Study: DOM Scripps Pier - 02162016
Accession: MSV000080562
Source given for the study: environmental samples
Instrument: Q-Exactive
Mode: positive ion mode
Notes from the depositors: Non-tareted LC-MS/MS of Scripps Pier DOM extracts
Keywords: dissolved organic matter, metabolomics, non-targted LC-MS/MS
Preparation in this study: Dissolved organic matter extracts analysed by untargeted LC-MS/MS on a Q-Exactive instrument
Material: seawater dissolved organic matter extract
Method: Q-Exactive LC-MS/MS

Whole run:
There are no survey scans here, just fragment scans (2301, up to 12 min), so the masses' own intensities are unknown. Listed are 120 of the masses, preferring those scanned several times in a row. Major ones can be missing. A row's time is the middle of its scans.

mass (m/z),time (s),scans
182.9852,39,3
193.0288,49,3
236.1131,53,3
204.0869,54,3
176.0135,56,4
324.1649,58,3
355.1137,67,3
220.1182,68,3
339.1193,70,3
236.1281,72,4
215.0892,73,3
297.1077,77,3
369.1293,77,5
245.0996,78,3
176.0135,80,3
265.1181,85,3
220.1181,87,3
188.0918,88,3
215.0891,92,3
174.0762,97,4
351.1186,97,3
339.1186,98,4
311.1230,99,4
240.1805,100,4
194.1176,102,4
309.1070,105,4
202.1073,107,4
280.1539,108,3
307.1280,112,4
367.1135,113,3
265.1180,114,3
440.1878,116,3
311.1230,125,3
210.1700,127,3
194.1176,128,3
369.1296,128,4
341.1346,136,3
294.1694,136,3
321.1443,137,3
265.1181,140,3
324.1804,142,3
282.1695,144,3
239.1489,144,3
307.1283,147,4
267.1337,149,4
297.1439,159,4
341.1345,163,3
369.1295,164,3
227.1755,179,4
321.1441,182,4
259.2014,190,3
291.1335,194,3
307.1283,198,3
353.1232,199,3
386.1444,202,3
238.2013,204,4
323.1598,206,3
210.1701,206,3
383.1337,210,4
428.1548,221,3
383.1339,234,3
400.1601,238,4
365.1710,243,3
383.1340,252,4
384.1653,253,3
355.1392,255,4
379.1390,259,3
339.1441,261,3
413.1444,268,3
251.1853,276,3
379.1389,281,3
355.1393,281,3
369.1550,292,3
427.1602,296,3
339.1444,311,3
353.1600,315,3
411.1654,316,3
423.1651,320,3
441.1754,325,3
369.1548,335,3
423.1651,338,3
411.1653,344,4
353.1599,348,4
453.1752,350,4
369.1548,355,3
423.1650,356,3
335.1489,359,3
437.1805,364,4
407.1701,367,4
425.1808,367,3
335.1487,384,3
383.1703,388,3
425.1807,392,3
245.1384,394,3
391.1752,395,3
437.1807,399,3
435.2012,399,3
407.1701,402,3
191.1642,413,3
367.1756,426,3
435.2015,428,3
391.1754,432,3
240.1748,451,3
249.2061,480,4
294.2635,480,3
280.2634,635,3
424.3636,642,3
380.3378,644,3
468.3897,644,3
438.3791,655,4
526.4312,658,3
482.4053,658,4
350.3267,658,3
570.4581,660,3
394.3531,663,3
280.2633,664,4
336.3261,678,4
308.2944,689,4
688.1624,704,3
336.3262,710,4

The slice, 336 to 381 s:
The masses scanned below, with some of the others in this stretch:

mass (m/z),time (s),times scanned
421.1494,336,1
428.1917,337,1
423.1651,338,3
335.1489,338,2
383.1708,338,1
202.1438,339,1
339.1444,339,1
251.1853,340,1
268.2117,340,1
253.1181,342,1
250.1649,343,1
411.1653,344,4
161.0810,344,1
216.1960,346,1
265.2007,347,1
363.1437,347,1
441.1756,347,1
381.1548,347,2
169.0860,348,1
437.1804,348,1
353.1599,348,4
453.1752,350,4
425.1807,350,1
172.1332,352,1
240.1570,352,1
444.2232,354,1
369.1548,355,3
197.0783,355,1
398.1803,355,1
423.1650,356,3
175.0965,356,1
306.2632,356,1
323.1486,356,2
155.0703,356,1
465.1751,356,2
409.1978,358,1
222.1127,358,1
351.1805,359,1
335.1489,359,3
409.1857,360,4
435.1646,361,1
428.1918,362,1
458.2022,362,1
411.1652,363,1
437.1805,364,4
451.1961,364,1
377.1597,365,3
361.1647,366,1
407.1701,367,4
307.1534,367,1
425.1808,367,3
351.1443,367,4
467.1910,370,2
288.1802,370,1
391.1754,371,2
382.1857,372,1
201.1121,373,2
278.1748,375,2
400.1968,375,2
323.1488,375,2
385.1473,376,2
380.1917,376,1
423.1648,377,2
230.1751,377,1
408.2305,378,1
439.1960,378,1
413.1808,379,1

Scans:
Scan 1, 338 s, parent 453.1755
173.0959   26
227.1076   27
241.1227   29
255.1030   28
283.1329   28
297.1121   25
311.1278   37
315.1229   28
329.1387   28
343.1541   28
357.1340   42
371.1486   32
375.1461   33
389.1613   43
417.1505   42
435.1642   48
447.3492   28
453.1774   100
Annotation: Tentative composition C22H29O10+. Confidence 0.56.
Peak assignments:
- m/z 173.0959 C12H13O+
- m/z 227.1076 C15H15O2+
- m/z 241.1227 C16H17O2+
- m/z 283.1329 C18H19O3+ (C4H10O7 lost)
- m/z 311.1278 C19H19O4+
- m/z 315.1229 C18H19O5+ (C4H10O5 lost)
- m/z 329.1387 C19H21O5+ (C3H8O5 lost)
- m/z 343.1541 C20H23O5+ (C2H6O5 lost)
- m/z 357.1340 C20H21O6+
- m/z 371.1486 C21H23O6+
- m/z 389.1613 C21H25O7+ (CH2O2 + H2O lost)
- m/z 435.1642 C22H27O9+ (H2O lost)
- m/z 453.1774 C22H29O10+ precursor

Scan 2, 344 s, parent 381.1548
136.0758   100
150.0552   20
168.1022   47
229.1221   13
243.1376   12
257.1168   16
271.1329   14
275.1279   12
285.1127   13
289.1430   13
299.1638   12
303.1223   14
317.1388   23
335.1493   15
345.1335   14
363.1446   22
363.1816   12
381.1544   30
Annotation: Likely formula C19H24O8 ([M+H]+, ion C19H25O8+). Confidence 0.90.
Peak assignments:
- m/z 229.1221 C15H17O2+ (C4H8O6 lost)
- m/z 243.1376 C16H19O2+ (C3H6O6 lost)
- m/z 257.1168 C16H17O3+ (C3H8O5 lost)
- m/z 271.1329 C17H19O3+ (C2H6O5 lost)
- m/z 275.1279 C16H19O4+ (C3H6O4 lost)
- m/z 285.1127 C17H17O4+
- m/z 289.1430 C17H21O4+ (C2H4O4 lost)
- m/z 303.1223 C17H19O5+ (C2H6O3 lost)
- m/z 317.1388 C18H21O5+ (CH2O2 + H2O lost)
- m/z 335.1493 C18H23O6+ (CH2O2 lost)
- m/z 345.1335 C19H21O6+ (2 H2O lost)
- m/z 363.1446 C19H23O7+ (H2O lost)
- m/z 381.1544 C19H25O8+ precursor

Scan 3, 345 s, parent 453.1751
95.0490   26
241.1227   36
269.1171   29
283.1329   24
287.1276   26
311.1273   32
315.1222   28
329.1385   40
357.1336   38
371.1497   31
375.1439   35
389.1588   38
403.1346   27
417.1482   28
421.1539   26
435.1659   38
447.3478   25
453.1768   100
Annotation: Reads as calcium adduct ion (CaC16H33N2O10+). Confidence 0.54.

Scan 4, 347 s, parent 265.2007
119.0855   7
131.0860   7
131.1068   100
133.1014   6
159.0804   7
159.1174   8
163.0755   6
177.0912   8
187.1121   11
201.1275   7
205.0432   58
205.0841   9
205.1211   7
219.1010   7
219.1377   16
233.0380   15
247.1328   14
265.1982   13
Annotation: Fragments with one fitting formula: 131.1068 C7H15O2+.

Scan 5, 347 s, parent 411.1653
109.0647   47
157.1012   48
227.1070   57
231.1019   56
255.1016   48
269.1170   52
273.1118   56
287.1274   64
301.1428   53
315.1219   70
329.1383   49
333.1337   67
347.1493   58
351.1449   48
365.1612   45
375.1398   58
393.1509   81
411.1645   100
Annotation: Likely formula C20H26O9 ([M+H]+, ion C20H27O9+). Confidence 0.91.
Peak assignments:
- m/z 109.0647 C7H9O+
- m/z 157.1012 C12H13+
- m/z 227.1070 C15H15O2+ (C5H12O7 lost)
- m/z 231.1019 C14H15O3+ (C6H12O6 lost)
- m/z 269.1170 C17H17O3+
- m/z 273.1118 C16H17O4+ (C4H10O5 lost)
- m/z 287.1274 C17H19O4+ (C3H8O5 lost)
- m/z 301.1428 C18H21O4+ (C2H6O5 lost)
- m/z 315.1219 C18H19O5+
- m/z 329.1383 C19H21O5+
- m/z 333.1337 C18H21O6+ (C2H6O3 lost)
- m/z 347.1493 C19H23O6+ (CH2O2 + H2O lost)
- m/z 351.1449 C18H23O7+ (C2H4O2 lost)
- m/z 365.1612 C19H25O7+ (CH2O2 lost)
- m/z 411.1645 C20H27O9+ precursor

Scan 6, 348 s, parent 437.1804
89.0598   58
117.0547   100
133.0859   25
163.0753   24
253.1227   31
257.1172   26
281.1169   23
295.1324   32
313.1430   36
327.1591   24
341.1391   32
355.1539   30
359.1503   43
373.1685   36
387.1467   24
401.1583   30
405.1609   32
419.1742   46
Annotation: Mass differences fit C6H12O6 to 257.1172. Fragments with one fitting formula: 133.0859 C6H13O3+, 117.0547 C5H9O3+, 89.0598 C4H9O2+.

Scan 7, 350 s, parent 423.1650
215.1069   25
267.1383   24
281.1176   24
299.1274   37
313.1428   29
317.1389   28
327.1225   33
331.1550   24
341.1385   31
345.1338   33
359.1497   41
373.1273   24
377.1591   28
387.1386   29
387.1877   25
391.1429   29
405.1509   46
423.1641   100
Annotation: Likely formula C21H26O9 ([M+H]+, ion C21H27O9+). Confidence 0.86.
Peak assignments:
- m/z 215.1069 C14H15O2+
- m/z 267.1383 C18H19O2+ (C3H8O7 lost)
- m/z 281.1176 C18H17O3+
- m/z 299.1274 C18H19O4+ (C3H8O5 lost)
- m/z 313.1428 C19H21O4+ (C2H6O5 lost)
- m/z 317.1389 C18H21O5+ (C3H6O4 lost)
- m/z 327.1225 C19H19O5+
- m/z 331.1550 C19H23O5+ (C2H4O4 lost)
- m/z 341.1385 C20H21O5+
- m/z 345.1338 C19H21O6+ (C2H6O3 lost)
- m/z 359.1497 C20H23O6+ (CH2O2 + H2O lost)
- m/z 373.1273 C20H21O7+
- m/z 377.1591 C20H25O7+ (CH2O2 lost)
- m/z 423.1641 C21H27O9+ precursor

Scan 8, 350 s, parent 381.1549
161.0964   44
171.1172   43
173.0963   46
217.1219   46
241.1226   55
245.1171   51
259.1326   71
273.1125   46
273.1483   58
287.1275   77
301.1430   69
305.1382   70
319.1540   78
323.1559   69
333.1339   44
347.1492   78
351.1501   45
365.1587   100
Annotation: Likely formula C19H24O8 ([M+H]+, ion C19H25O8+). Confidence 0.84.
Peak assignments:
- m/z 161.0964 C11H13O+
- m/z 171.1172 C13H15+
- m/z 173.0963 C12H13O+
- m/z 217.1219 C14H17O2+ (C5H8O6 lost)
- m/z 241.1226 C16H17O2+ (C3H8O6 lost)
- m/z 245.1171 C15H17O3+ (C4H8O5 lost)
- m/z 259.1326 C16H19O3+ (C3H6O5 lost)
- m/z 273.1125 C16H17O4+ (C3H8O4 lost)
- m/z 273.1483 C17H21O3+ (C2H4O5 lost)
- m/z 287.1275 C17H19O4+ (C2H6O4 lost)
- m/z 301.1430 C18H21O4+ (CH4O4 lost)
- m/z 305.1382 C17H21O5+ (C2H4O3 lost)
- m/z 319.1540 C18H23O5+ (CH2O3 lost)
- m/z 333.1339 C18H21O6+ (CH4O2 lost)

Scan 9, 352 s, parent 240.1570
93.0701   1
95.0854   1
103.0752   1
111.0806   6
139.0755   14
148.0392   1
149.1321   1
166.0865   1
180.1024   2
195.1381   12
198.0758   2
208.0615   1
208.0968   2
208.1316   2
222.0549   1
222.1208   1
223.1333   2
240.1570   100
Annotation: Mass differences fit CH4O to 208.1316. Fragments with one fitting formula: 103.0752 C5H11O2+.

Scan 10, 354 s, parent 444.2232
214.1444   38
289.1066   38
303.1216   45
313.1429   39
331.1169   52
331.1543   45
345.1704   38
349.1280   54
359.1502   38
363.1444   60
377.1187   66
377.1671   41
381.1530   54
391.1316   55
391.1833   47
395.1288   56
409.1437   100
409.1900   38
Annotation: Tentative composition C21H34NO9+.

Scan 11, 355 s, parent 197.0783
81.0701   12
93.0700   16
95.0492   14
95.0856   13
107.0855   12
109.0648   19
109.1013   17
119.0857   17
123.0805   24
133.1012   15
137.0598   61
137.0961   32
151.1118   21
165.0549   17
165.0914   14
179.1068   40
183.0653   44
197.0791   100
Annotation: [M+Na]+ of C8H14O4, probably Dimethyl adipate, COC(=O)CCCCC(=O)OC. Confidence 0.72. Likely class: Fatty Acyls. This ion alone may not settle the call.
Peak assignments:
- m/z 81.0701 C6H9+ (C2H5NaO4 lost)
- m/z 93.0700 C7H9+
- m/z 95.0492 C6H7O+
- m/z 95.0856 C7H11+ (CH3NaO4 lost)
- m/z 109.0648 C7H9O+
- m/z 123.0805 C8H11O+
- m/z 137.0598 C8H9O2+
- m/z 197.0791 C8H14NaO4+ precursor

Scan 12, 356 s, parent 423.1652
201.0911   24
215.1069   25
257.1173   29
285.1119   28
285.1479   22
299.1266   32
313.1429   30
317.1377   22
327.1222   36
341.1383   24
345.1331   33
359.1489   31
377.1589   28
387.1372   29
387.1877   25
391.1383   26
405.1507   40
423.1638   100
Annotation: Likely formula C21H26O9 ([M+H]+, ion C21H27O9+). Confidence 0.85.
Peak assignments:
- m/z 201.0911 C13H13O2+
- m/z 215.1069 C14H15O2+
- m/z 257.1173 C16H17O3+ (C5H10O6 lost)
- m/z 285.1119 C17H17O4+ (C4H10O5 lost)
- m/z 285.1479 C18H21O3+ (C3H6O6 lost)
- m/z 313.1429 C19H21O4+ (C2H6O5 lost)
- m/z 317.1377 C18H21O5+ (C3H6O4 lost)
- m/z 327.1222 C19H19O5+
- m/z 341.1383 C20H21O5+
- m/z 345.1331 C19H21O6+ (C2H6O3 lost)
- m/z 359.1489 C20H23O6+ (CH2O2 + H2O lost)
- m/z 377.1589 C20H25O7+ (CH2O2 lost)
- m/z 391.1383 C20H23O8+ (CH4O lost)
- m/z 423.1638 C21H27O9+ precursor

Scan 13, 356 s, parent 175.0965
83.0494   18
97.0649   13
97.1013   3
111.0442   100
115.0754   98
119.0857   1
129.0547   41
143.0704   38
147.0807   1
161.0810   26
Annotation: Comes out with scan 11, and together they fit one molecule, C8H14O4, as [M+Na]+ there and [M+H]+ here. [M+H]+ of C8H14O4, probably Dimethyl adipate, COC(=O)CCCCC(=O)OC. Confidence 0.75.
Candidates for C8H14O4 [M+H]+, with the chance of each:
- 75% Dimethyl adipate, COC(=O)CCCCC(=O)OC
- 25% other
Peak assignments:
- m/z 83.0494 C5H7O+ (C3H8O3 lost)
- m/z 97.0649 C6H9O+ (C2H6O3 lost)
- m/z 111.0442 C6H7O2+
- m/z 115.0754 C6H11O2+ (*CCCCC(=O)OC)
- m/z 129.0547 C6H9O3+ (C2H6O lost)
- m/z 143.0704 C7H11O3+ (CH4O lost)
- m/z 161.0810 C7H13O4+ (CH2 lost)

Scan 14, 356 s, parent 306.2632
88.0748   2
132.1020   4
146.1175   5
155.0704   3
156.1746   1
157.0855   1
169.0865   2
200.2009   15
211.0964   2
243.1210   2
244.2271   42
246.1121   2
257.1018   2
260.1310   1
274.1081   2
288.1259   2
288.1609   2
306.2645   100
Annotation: Tentatively 2-[2-[2-(2-hydroxyethoxy)ethyl-octylamino]ethoxy]ethanol, CCCCCCCCN(CCOCCO)CCOCCO (C16H35NO4, [M+H]+). Confidence 0.62.
Candidates for C16H35NO4 [M+H]+, with the chance of each:
- 62% 2-[2-[2-(2-hydroxyethoxy)ethyl-octylamino]ethoxy]ethanol, CCCCCCCCN(CCOCCO)CCOCCO
- 38% other
Peak assignments:
- m/z 88.0748 C4H10NO+
- m/z 132.1020 C6H14NO2+ (C10H22O2 lost)
- m/z 146.1175 C7H16NO2+ (C9H20O2 lost)
- m/z 200.2009 C12H26NO+ (C4H10O3 lost)
- m/z 244.2271 C14H30NO2+ (C2H6O2 lost)
- m/z 306.2645 C16H36NO4+ precursor

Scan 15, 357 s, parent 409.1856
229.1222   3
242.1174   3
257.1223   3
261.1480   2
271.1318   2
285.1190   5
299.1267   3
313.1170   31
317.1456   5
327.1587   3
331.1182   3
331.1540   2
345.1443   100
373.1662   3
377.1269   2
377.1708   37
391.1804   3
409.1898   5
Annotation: Ion formula C21H29O8+; adduct and structure open. This scan alone may not settle the call. Much of the strong signal is not assigned to this ion.

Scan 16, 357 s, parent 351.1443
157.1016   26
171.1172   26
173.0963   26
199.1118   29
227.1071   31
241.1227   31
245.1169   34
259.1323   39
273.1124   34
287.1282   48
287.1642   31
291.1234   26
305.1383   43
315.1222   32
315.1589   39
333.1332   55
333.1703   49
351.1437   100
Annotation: Likely formula C18H22O7 ([M+H]+, ion C18H23O7+). Confidence 0.87.
Peak assignments:
- m/z 157.1016 C12H13+ (C6H10O7 lost)
- m/z 171.1172 C13H15+ (C5H8O7 lost)
- m/z 173.0963 C12H13O+ (C6H10O6 lost)
- m/z 199.1118 C14H15O+ (C4H8O6 lost)
- m/z 227.1071 C15H15O2+ (C3H8O5 lost)
- m/z 241.1227 C16H17O2+ (C2H6O5 lost)
- m/z 245.1169 C15H17O3+ (C3H6O4 lost)
- m/z 259.1323 C16H19O3+ (C2H4O4 lost)
- m/z 273.1124 C16H17O4+ (C2H6O3 lost)
- m/z 287.1282 C17H19O4+ (CH2O2 + H2O lost)
- m/z 291.1234 C16H19O5+ (C2H4O2 lost)
- m/z 305.1383 C17H21O5+ (CH2O2 lost)
- m/z 315.1222 C18H19O5+ (2 H2O lost)
- m/z 333.1332 C18H21O6+ (H2O lost)
- m/z 351.1437 C18H23O7+ precursor

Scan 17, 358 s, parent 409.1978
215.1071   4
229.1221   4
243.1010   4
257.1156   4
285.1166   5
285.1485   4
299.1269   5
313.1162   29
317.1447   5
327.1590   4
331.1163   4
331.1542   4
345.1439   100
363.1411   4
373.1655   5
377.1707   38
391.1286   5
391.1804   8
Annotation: Likely metal adduct ion. Confidence 0.55.

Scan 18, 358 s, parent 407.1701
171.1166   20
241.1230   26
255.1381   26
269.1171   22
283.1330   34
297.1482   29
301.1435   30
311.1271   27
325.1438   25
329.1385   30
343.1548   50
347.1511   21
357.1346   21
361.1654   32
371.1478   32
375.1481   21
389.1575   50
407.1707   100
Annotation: Likely formula C21H26O8 ([M+H]+, ion C21H27O8+). Confidence 0.75.
Peak assignments:
- m/z 171.1166 C13H15+
- m/z 241.1230 C16H17O2+ (C5H10O6 lost)
- m/z 255.1381 C17H19O2+ (C4H8O6 lost)
- m/z 269.1171 C17H17O3+ (C4H10O5 lost)
- m/z 283.1330 C18H19O3+ (C3H8O5 lost)
- m/z 297.1482 C19H21O3+ (C2H6O5 lost)
- m/z 301.1435 C18H21O4+ (C3H6O4 lost)
- m/z 311.1271 C19H19O4+
- m/z 325.1438 C20H21O4+
- m/z 329.1385 C19H21O5+ (C2H6O3 lost)
- m/z 343.1548 C20H23O5+ (CH2O2 + H2O lost)
- m/z 357.1346 C20H21O6+
- m/z 361.1654 C20H25O6+ (CH2O2 lost)
- m/z 407.1707 C21H27O8+ precursor

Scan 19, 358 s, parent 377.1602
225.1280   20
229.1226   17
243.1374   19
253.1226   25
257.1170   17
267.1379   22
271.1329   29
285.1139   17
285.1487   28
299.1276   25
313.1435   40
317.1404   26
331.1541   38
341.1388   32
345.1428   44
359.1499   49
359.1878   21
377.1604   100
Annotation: Likely formula C20H24O7 ([M+H]+, ion C20H25O7+). Confidence 0.84.
Candidates for C20H24O7 [M+H]+, with the chance of each:
- 16% Ailanthone, C=C1C(O)C2(O)OCC34C(CC5C(C)=CC(=O)C(O)C5(C)C23)OC(=O)CC14
- 7% CC1C(=O)OC2CC34C5CC(C(C)(C)C)C36CC(=O)OC6OC4(C(=O)O5)C21
- 4% Shinjudilactone, CC1=CC(=O)C(O)C2(C)C1CC1OC(=O)CC3C(C)C4(O)C(=O)OCC13C42
- 73% other
Peak assignments:
- m/z 225.1280 C16H17O+ (C4H8O6 lost)
- m/z 229.1226 C15H17O2+ (C5H8O5 lost)
- m/z 243.1374 C16H19O2+ (C4H6O5 lost)
- m/z 253.1226 C17H17O2+ (C3H8O5 lost)
- m/z 257.1170 C16H17O3+ (C4H8O4 lost)
- m/z 267.1379 C18H19O2+ (C2H6O5 lost)
- m/z 271.1329 C17H19O3+ (C3H6O4 lost)
- m/z 285.1487 C18H21O3+ (C2H4O4 lost)
- m/z 299.1276 C18H19O4+ (C2H6O3 lost)
- m/z 313.1435 C19H21O4+ (CH2O2 + H2O lost)
- m/z 331.1541 C19H23O5+ (CH2O2 lost)
- m/z 341.1388 C20H21O5+ (2 H2O lost)
- m/z 359.1499 C20H23O6+ (H2O lost)
- m/z 377.1604 C20H25O7+ precursor

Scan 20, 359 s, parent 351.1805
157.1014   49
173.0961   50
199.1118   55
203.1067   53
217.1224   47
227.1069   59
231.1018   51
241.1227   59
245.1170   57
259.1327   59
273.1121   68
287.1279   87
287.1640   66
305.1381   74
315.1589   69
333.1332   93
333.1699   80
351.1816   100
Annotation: Likely formula C19H26O6 ([M+H]+, ion C19H27O6+). Confidence 0.89.
Peak assignments:
- m/z 157.1014 C12H13+ (C7H14O6 lost)
- m/z 173.0961 C12H13O+ (C7H14O5 lost)
- m/z 199.1118 C14H15O+ (C5H12O5 lost)
- m/z 203.1067 C13H15O2+ (C6H12O4 lost)
- m/z 217.1224 C14H17O2+ (C5H10O4 lost)
- m/z 231.1018 C14H15O3+ (C5H12O3 lost)
- m/z 241.1227 C16H17O2+
- m/z 245.1170 C15H17O3+ (C4H10O3 lost)
- m/z 259.1327 C16H19O3+ (C3H8O3 lost)
- m/z 273.1121 C16H17O4+
- m/z 287.1279 C17H19O4+
- m/z 287.1640 C18H23O3+ (CH2O2 + H2O lost)
- m/z 305.1381 C17H21O5+ (C2H6O lost)
- m/z 315.1589 C19H23O4+ (2 H2O lost)
- m/z 333.1699 C19H25O5+ (H2O lost)
- m/z 351.1816 C19H27O6+ precursor

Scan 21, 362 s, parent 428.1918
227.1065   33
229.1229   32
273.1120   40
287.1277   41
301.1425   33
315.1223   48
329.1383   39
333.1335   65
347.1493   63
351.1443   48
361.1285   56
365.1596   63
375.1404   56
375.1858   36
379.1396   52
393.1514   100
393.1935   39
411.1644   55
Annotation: Likely formula C20H26O9 ([M+NH4]+, ion C20H30NO9+). Confidence 0.96.
Peak assignments:
- m/z 227.1065 C15H15O2+
- m/z 229.1229 C15H17O2+ (C5H13NO7 lost)
- m/z 287.1277 C17H19O4+
- m/z 315.1223 C18H19O5+
- m/z 329.1383 C19H21O5+
- m/z 333.1335 C18H21O6+
- m/z 347.1493 C19H23O6+
- m/z 351.1443 C18H23O7+ (C2H7NO2 lost)
- m/z 361.1285 C19H21O7+
- m/z 365.1596 C19H25O7+ (CH5NO2 lost)
- m/z 379.1396 C19H23O8+
- m/z 411.1644 C20H27O9+ (NH3 lost)

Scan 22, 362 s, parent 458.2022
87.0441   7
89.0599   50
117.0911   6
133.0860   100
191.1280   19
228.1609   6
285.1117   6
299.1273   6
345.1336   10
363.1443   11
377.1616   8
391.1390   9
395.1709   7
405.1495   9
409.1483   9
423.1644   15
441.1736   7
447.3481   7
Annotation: Likely formula C21H28O10 ([M+NH4]+, ion C21H32NO10+). Confidence 0.88.
Peak assignments:
- m/z 87.0441 C4H7O2+
- m/z 89.0599 C4H9O2+
- m/z 117.0911 C6H13O2+
- m/z 133.0860 C6H13O3+
- m/z 191.1280 C9H19O4+
- m/z 299.1273 C18H19O4+
- m/z 345.1336 C19H21O6+
- m/z 363.1443 C19H23O7+
- m/z 391.1390 C20H23O8+
- m/z 395.1709 C20H27O8+ (CH5NO2 lost)
- m/z 409.1483 C20H25O9+
- m/z 423.1644 C21H27O9+ (H2O + NH3 lost)

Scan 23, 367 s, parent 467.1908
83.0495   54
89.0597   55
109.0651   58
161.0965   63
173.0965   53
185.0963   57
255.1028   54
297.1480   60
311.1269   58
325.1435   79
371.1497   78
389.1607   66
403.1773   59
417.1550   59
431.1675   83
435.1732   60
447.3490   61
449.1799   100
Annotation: Tentative composition C23H31O10+. Confidence 0.88.
Peak assignments:
- m/z 83.0495 C5H7O+
- m/z 89.0597 C4H9O2+
- m/z 109.0651 C7H9O+
- m/z 161.0965 C11H13O+
- m/z 173.0965 C12H13O+
- m/z 185.0963 C13H13O+
- m/z 255.1028 C16H15O3+
- m/z 297.1480 C19H21O3+ (C4H10O7 lost)
- m/z 325.1435 C20H21O4+
- m/z 371.1497 C21H23O6+
- m/z 389.1607 C21H25O7+ (C2H6O3 lost)
- m/z 417.1550 C22H25O8+
- m/z 449.1799 C23H29O9+ (H2O lost)

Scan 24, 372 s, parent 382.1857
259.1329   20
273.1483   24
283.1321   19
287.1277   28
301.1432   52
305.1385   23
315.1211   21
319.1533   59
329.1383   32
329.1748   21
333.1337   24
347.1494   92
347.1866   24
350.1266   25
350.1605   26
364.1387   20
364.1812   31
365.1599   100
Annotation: Tentative formulas, best first: C19H28NO7+ 0.79. If right, neutral C19H24O7, [M+NH4]+. Under C19H28NO7+: fragment formulas: 365.1599 C19H25O7+, 350.1605 C18H24NO6+, 347.1494 C19H23O6+, 333.1337 C18H21O6+, 329.1383 C19H21O5+, 319.1533 C18H23O5+, 305.1385 C17H21O5+, 301.1432 C18H21O4+, 287.1277 C17H19O4+, 283.1321 C18H19O3+, 273.1483 C17H21O3+, 259.1329 C16H19O3+. Mass differences fit NH3 to 365.1599, CH4O to 350.1605, H2O + NH3 to 347.1494.

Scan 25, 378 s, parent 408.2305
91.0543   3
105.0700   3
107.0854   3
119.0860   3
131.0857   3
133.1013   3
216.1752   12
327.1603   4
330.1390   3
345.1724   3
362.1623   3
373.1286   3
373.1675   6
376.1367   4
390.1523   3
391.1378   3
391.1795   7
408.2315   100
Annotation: Fragments with one fitting formula: 133.1013 C10H13+, 131.0857 C10H11+, 119.0860 C9H11+, 107.0854 C8H11+, 105.0700 C8H9+, 91.0543 C7H7+.

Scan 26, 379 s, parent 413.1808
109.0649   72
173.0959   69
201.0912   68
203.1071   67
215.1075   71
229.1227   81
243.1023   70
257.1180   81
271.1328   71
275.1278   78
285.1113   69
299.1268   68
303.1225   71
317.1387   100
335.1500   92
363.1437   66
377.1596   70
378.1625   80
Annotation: Tentative composition C20H29O9+. Confidence 0.81.
Peak assignments:
- m/z 109.0649 C7H9O+
- m/z 173.0959 C12H13O+
- m/z 201.0912 C13H13O2+
- m/z 203.1071 C13H15O2+
- m/z 215.1075 C14H15O2+ (C6H14O7 lost)
- m/z 229.1227 C15H17O2+ (C5H12O7 lost)
- m/z 271.1328 C17H19O3+
- m/z 275.1278 C16H19O4+ (C4H10O5 lost)
- m/z 303.1225 C17H19O5+
- m/z 317.1387 C18H21O5+
- m/z 335.1500 C18H23O6+ (C2H6O3 lost)
- m/z 363.1437 C19H23O7+
- m/z 377.1596 C20H25O7+ (2 H2O lost)

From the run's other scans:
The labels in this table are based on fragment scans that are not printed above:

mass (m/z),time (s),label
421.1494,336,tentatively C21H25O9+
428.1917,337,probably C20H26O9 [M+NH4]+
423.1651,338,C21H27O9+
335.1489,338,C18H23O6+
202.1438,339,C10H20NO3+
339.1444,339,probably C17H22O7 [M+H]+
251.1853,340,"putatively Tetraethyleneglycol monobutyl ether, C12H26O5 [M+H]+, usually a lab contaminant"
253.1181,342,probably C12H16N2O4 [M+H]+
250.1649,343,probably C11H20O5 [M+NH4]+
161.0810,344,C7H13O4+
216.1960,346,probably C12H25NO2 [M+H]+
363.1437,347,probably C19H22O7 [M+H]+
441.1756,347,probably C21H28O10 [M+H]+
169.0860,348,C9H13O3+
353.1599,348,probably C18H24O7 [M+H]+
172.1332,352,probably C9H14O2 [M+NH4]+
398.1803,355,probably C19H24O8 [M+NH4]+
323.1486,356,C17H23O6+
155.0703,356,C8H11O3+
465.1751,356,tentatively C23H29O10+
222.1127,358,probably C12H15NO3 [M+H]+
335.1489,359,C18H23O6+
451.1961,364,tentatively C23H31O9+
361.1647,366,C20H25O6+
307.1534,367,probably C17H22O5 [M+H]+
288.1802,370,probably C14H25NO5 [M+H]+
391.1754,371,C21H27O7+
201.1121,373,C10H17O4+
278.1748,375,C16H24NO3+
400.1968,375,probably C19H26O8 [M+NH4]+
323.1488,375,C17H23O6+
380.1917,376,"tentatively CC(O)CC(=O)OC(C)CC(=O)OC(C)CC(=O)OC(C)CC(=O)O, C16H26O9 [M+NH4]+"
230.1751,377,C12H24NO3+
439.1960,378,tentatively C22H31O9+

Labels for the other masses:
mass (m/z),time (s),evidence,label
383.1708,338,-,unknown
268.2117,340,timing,"probably [M+NH4]+ of the molecule that gives 251.1853 (putatively Tetraethyleneglycol monobutyl ether), usually a lab contaminant"
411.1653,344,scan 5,probably C20H26O9 [M+H]+
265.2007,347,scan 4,unknown
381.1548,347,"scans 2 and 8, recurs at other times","probably C19H24O8 [M+H]+ (perhaps background, or a peak's tail)"
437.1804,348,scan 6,unknown
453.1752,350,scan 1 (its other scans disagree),tentatively C22H29O10+
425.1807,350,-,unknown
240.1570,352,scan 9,unknown
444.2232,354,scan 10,tentatively C21H34NO9+
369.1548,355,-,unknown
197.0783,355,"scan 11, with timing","probably [M+Na]+ of the molecule that gives 175.0965 (likely Dimethyl adipate), usually a lab contaminant"
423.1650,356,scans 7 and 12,probably C21H26O9 [M+H]+
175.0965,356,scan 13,"likely Dimethyl adipate, C8H14O4 [M+H]+, usually a lab contaminant"
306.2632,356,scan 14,"tentatively 2-[2-[2-(2-hydroxyethoxy)ethyl-octylamino]ethoxy]ethanol, C16H35NO4 [M+H]+, usually a lab contaminant"
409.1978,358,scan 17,probably a metal adduct ion
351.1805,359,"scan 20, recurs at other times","probably C19H26O6 [M+H]+ (perhaps background, or a peak's tail)"
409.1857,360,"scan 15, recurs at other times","probably C21H29O8+ (the spectrum may be mixed) (perhaps background, or a peak's tail)"
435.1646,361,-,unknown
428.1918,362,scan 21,probably C20H26O9 [M+NH4]+
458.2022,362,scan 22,probably C21H28O10 [M+NH4]+
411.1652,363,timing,probably [M+H]+ of the molecule that gives 428.1918 (C20H26O9)
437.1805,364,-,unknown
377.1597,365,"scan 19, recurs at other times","probably C20H24O7 [M+H]+ (perhaps background, or a peak's tail)"
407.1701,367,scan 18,probably C21H26O8 [M+H]+
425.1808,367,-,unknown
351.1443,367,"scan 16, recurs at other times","probably C18H22O7 [M+H]+ (perhaps background, or a peak's tail)"
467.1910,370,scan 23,tentatively C23H31O10+
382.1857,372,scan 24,unknown
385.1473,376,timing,probably [M+Na]+ of the molecule that gives 380.1917 (C16H26O9)
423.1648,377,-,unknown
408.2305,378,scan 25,unknown
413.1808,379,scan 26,tentatively C20H29O9+

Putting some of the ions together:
- At 340 s, 2 masses probably come from one molecule, putatively Tetraethyleneglycol monobutyl ether (C12H26O5), usually a lab contaminant: 251.1853 [M+H]+ and 268.2117 [M+NH4]+.
- At 356 s, 2 masses probably come from one molecule, likely Dimethyl adipate (C8H14O4), usually a lab contaminant: 175.0965 [M+H]+ and 197.0783 [M+Na]+.
- At 362 s, 2 masses probably come from one molecule, C20H26O9: 428.1918 [M+NH4]+ and 411.1652 [M+H]+.
- At 376 s, 2 masses probably come from one molecule, tentatively CC(O)CC(=O)OC(C)CC(=O)OC(C)CC(=O)OC(C)CC(=O)O (C16H26O9): 380.1917 [M+NH4]+ and 385.1473 [M+Na]+.